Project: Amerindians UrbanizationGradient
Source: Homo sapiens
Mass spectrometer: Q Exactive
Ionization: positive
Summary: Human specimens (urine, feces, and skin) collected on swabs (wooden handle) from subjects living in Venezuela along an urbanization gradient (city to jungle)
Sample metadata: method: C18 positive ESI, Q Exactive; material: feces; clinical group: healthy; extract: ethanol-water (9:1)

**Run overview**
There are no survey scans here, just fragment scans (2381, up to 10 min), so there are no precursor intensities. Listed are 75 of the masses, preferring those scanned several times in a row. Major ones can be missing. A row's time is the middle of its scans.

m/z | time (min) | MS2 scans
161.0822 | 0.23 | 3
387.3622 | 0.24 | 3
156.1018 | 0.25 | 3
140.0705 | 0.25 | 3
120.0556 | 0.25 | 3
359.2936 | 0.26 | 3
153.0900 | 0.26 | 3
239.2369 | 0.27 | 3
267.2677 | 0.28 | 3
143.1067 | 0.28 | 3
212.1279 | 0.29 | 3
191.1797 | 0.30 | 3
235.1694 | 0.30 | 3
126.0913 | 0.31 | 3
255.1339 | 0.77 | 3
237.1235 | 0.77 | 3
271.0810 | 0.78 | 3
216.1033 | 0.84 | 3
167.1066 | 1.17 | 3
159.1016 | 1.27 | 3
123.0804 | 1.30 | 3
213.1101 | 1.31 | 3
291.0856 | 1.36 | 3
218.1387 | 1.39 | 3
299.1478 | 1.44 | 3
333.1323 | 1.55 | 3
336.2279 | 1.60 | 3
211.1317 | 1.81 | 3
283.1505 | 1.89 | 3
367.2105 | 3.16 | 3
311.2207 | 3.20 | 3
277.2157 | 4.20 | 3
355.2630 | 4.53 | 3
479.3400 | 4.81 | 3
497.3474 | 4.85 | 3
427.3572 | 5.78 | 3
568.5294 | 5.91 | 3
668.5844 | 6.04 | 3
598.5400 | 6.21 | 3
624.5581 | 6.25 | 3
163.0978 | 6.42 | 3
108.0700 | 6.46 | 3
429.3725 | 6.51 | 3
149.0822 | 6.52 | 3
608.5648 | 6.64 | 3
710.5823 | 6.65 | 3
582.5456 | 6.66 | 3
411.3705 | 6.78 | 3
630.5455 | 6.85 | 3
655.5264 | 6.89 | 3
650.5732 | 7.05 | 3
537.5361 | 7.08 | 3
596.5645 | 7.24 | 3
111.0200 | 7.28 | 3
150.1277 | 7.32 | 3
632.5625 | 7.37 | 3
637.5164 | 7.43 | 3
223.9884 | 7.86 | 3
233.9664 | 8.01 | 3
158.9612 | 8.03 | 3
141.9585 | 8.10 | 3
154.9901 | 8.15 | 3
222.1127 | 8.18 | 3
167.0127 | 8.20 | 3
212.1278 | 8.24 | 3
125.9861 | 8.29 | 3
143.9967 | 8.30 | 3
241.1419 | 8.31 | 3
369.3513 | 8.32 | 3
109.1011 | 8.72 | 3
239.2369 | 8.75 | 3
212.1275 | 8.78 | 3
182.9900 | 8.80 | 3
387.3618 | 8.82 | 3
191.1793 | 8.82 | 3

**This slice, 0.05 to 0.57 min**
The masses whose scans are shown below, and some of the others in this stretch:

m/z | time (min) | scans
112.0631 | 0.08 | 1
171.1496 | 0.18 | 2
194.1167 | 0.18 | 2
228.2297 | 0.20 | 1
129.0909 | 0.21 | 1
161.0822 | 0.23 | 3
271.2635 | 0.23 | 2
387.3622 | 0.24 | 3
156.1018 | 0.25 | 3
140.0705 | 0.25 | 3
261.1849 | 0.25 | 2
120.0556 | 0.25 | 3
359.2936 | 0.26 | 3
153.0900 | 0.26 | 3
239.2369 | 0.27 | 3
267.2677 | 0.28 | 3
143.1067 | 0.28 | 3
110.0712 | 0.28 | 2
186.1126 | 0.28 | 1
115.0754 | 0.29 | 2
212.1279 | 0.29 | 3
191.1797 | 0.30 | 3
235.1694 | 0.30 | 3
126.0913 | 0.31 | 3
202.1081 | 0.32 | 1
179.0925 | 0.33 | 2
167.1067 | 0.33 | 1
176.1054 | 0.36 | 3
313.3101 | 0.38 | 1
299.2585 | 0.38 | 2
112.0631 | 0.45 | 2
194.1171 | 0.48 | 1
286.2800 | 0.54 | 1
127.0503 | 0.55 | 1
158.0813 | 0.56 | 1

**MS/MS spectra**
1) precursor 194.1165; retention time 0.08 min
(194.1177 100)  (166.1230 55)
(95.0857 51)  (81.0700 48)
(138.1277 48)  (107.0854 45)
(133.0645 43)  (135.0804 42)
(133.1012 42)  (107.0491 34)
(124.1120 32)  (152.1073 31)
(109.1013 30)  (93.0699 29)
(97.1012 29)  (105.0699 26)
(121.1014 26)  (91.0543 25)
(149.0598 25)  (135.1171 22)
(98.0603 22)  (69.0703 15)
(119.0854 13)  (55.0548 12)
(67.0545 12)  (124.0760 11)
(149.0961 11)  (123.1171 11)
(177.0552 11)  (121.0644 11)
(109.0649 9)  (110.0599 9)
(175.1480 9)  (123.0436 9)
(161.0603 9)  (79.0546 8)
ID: Fragment formulas: 166.1230 C10H16NO+, 138.1277 C9H16N+, 95.0857 C7H11+, 81.0700 C6H9+. Best ion formula, uncertain: C11H16NO2+.

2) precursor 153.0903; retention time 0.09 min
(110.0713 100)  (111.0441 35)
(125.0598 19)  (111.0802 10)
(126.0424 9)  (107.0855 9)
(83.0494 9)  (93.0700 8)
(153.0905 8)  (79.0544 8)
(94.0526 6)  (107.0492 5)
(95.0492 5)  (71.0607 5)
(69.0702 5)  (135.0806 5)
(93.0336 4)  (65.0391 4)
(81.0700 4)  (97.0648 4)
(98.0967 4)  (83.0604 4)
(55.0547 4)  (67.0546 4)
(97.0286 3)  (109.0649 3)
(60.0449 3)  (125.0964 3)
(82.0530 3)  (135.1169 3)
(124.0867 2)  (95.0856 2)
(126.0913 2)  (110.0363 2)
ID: Assigned ions: 125.0598 C7H9O2+, 111.0802 C7H11O+, 111.0441 C6H7O2+, 107.0855 C8H11+. Ion C9H13O2+, likely [M+H]+ of C9H12O2; structure open.

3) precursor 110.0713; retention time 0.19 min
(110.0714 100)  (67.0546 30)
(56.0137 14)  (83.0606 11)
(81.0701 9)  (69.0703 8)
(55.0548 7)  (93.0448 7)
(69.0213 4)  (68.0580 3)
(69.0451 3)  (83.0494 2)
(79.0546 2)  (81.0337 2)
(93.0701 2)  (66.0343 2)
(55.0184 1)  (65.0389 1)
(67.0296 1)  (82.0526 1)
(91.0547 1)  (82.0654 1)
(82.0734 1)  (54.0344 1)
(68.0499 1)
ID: Peaks explained: 93.0448 C5H5N2+, 83.0606 C4H7N2+, 55.0548 C4H7+. Ion C5H8N3+, likely [M+H]+ of C5H7N3; structure open.

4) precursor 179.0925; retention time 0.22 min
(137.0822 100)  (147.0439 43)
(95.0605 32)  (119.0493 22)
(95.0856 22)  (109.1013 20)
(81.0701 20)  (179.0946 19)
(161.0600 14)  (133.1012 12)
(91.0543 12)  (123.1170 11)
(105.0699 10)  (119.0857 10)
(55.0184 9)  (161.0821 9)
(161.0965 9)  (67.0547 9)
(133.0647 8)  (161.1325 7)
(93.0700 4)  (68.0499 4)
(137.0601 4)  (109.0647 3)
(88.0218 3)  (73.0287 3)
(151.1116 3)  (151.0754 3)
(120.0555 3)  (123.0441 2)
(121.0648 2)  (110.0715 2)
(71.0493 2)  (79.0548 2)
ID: Ion C8H11N4O+, likely [M+H]+ of C8H10N4O; structure open. A better scan would help confirm this.

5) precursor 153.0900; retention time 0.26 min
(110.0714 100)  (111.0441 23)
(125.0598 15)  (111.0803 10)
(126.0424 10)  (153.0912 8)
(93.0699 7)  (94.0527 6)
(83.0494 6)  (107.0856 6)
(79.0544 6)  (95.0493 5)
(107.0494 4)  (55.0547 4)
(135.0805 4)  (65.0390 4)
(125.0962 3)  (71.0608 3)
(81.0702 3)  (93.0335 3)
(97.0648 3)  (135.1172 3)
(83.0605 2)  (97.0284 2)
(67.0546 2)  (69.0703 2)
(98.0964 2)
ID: Fragments: 125.0598 C7H9O2+, 111.0803 C7H11O+, 111.0441 C6H7O2+. Ion C9H13O2+, likely [M+H]+ of C9H12O2; structure open.

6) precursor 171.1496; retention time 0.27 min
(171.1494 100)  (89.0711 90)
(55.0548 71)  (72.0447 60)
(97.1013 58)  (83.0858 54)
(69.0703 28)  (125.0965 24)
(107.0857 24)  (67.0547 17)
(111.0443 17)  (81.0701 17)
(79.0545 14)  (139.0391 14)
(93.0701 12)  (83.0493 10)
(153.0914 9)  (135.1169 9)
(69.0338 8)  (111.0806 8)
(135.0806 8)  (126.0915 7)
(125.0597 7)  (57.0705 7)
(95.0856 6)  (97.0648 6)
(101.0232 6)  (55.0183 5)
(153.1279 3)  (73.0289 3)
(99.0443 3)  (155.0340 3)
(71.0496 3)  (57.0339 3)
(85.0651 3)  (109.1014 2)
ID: Assigned ions: 97.1013 C7H13+, 89.0711 C3H9N2O+, 83.0858 C6H11+, 72.0447 C3H6NO+, 69.0703 C5H9+, 55.0548 C4H7+. [M+H]+ of C9H18N2O; best candidate, uncertain: 3-Cyclohexyl-1,1-dimethylurea, CN(C)C(=O)NC1CCCCC1.
Structure candidates for C9H18N2O [M+H]+, most likely first: 3-Cyclohexyl-1,1-dimethylurea, CN(C)C(=O)NC1CCCCC1, p=0.55; N,N,4,4,6-pentamethyl-5,6-dihydro-1,3-oxazin-2-amine, CC1CC(C)(C)N=C(N(C)C)O1, p=0.03; none of these, p=0.42

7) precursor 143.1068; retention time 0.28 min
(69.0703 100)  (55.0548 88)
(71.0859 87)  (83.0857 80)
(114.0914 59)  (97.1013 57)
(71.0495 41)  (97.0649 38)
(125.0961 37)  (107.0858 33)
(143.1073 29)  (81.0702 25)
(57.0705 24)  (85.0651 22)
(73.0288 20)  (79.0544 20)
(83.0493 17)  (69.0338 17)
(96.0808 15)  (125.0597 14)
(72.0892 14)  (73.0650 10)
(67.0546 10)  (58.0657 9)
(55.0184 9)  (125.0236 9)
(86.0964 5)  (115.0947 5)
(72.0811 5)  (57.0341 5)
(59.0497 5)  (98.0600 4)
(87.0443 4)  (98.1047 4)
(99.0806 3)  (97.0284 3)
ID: Assigned product ions: 83.0857 C6H11+, 71.0859 C5H11+, 69.0703 C5H9+, 55.0548 C4H7+. Ion C8H15O2+, likely [M+H]+ of C8H14O2; structure open.
Structure candidates for C8H14O2 [M+H]+, most likely first: CCCC1CCCC(=O)O1, p=0.10; none of these, p=0.90

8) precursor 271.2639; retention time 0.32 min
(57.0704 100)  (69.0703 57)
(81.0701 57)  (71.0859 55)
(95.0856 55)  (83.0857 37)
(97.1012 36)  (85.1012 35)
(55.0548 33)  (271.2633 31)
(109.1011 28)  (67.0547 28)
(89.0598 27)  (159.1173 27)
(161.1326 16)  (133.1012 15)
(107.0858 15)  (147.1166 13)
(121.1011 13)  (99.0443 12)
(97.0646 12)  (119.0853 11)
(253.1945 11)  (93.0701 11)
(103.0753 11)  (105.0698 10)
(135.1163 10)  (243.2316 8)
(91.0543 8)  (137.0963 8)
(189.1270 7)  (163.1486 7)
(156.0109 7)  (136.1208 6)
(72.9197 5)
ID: Assigned product ions: 69.0703 C5H9+, 57.0704 C4H9+. Ion C17H35O2+, likely [M+H]+ of C17H34O2; structure open.
Structure candidates for C17H34O2 [M+H]+, most likely first: FA 17:0, CCCCCCCCCCCCCCCCC(=O)O, p=0.18; none of these, p=0.82

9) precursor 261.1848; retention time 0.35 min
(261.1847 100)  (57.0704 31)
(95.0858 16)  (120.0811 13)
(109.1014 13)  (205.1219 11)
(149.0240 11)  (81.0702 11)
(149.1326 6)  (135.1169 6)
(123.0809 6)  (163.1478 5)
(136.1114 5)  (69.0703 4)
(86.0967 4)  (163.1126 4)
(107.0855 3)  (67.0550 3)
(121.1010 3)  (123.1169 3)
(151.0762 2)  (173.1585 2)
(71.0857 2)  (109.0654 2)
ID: Precursor loses C4H8 to 205.1219. By mass alone: 149.1326 C11H17+, 109.1014 C8H13+, 95.0858 C7H11+, 81.0702 C6H9+, 57.0704 C4H9+.

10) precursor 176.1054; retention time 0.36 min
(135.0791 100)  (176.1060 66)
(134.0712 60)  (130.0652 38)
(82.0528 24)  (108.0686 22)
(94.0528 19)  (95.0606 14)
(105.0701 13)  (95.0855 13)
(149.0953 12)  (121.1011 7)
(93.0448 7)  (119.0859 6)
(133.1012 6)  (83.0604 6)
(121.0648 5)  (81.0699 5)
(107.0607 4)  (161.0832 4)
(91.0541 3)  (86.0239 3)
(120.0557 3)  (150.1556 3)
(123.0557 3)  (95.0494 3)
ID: Precursor loses HCN to 149.0953. By mass alone: 130.0652 C9H8N+, 119.0859 C9H11+, 105.0701 C8H9+, 95.0855 C7H11+.

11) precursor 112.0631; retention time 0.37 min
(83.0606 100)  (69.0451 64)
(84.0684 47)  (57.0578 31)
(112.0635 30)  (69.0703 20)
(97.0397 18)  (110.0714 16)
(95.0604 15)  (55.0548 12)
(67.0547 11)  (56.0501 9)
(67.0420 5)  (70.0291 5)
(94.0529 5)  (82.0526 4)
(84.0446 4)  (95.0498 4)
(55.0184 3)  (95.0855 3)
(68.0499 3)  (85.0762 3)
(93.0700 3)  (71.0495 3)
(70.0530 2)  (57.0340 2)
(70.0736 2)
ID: Precursor loses CO to 84.0684. By mass alone: 97.0397 C4H5N2O+, 95.0604 C5H7N2+, 83.0606 C4H7N2+, 69.0451 C3H5N2+, 55.0548 C4H7+.

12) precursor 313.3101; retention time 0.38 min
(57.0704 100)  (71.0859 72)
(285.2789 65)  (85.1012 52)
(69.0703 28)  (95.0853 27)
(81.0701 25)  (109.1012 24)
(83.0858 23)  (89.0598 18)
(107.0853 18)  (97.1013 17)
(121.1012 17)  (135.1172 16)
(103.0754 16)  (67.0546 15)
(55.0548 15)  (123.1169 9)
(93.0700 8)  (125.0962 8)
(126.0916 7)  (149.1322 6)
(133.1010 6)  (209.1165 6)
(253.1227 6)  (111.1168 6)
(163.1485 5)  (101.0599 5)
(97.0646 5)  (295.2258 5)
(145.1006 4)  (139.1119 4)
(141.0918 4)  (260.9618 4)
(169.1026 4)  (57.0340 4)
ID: Fragments: 285.2789 C18H37O2+, 95.0853 C7H11+, 85.1012 C6H13+, 71.0859 C5H11+, 69.0703 C5H9+, 57.0704 C4H9+. Ion C20H41O2+, likely [M+H]+ of C20H40O2; structure open. Class: Fatty Acyls.

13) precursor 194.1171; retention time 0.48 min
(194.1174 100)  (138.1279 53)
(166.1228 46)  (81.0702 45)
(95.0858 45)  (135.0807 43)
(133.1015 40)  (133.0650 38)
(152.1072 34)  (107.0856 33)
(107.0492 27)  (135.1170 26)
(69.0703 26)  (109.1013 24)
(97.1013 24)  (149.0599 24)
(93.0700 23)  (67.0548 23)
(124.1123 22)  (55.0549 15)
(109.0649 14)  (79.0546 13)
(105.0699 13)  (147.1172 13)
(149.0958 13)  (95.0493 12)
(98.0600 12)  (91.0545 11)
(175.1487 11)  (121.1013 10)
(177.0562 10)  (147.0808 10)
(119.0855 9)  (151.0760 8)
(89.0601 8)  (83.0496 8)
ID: Fragment formulas: 166.1228 C10H16NO+, 138.1279 C9H16N+. Best ion formula, uncertain: C11H16NO2+.

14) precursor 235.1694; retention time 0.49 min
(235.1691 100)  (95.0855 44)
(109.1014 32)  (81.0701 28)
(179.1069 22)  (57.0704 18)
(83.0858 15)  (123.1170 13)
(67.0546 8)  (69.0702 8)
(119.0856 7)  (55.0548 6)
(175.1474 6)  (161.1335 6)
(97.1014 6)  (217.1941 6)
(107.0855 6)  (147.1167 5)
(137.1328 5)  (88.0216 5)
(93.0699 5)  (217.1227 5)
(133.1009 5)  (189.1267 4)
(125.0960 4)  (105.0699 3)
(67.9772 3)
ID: Assigned product ions: 179.1069 C11H15O2+, 109.1014 C8H13+, 95.0855 C7H11+, 83.0858 C6H11+, 81.0701 C6H9+, 57.0704 C4H9+. Ion C15H23O2+, likely [M+H]+ of C15H22O2; structure open.

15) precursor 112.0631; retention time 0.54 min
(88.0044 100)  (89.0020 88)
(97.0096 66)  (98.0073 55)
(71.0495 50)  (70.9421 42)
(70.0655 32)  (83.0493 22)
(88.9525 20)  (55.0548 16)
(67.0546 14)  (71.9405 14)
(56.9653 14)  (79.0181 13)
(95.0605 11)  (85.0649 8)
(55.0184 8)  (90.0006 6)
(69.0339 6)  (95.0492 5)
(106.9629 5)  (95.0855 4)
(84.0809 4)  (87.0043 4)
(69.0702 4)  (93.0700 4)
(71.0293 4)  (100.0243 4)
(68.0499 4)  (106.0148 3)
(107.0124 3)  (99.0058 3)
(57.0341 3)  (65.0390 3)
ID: By mass alone: 95.0605 C5H7N2+, 71.0495 C4H7O+, 70.0655 C4H8N+, 67.0546 C5H7+, 55.0548 C4H7+.

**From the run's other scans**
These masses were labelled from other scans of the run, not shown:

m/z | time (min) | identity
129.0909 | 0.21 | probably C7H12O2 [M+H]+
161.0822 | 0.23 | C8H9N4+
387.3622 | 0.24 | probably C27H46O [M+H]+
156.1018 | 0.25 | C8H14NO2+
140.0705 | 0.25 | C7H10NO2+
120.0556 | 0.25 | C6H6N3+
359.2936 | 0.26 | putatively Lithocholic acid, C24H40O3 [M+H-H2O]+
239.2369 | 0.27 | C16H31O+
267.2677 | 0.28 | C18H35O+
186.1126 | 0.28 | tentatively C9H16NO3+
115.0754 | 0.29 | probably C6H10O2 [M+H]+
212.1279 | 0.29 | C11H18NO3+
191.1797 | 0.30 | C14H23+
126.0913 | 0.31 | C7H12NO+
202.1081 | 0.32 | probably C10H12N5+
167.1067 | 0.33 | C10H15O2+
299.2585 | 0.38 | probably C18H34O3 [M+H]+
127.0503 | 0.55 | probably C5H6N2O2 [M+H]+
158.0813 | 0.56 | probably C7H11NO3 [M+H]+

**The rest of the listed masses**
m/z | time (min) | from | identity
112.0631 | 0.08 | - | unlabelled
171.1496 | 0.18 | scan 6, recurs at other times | tentatively 3-Cyclohexyl-1,1-dimethylurea, C9H18N2O [M+H]+ (perhaps background, or a peak's tail)
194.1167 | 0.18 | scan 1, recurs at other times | tentatively C11H16NO2+ (perhaps background, or a peak's tail)
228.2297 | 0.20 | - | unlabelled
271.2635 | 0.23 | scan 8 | probably C17H34O2 [M+H]+
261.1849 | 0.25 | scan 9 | unlabelled
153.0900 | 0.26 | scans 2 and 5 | probably C9H12O2 [M+H]+
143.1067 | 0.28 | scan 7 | probably C8H14O2 [M+H]+
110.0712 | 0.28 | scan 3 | probably C5H7N3 [M+H]+
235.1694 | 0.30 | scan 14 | probably C15H22O2 [M+H]+
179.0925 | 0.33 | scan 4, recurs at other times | probably C8H10N4O [M+H]+ (perhaps background, or a peak's tail)
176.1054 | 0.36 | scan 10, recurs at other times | unlabelled (perhaps background, or a peak's tail)
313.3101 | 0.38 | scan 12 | probably C20H40O2 [M+H]+
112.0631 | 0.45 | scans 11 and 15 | unlabelled
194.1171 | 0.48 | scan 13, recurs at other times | tentatively C11H16NO2+ (perhaps background, or a peak's tail)
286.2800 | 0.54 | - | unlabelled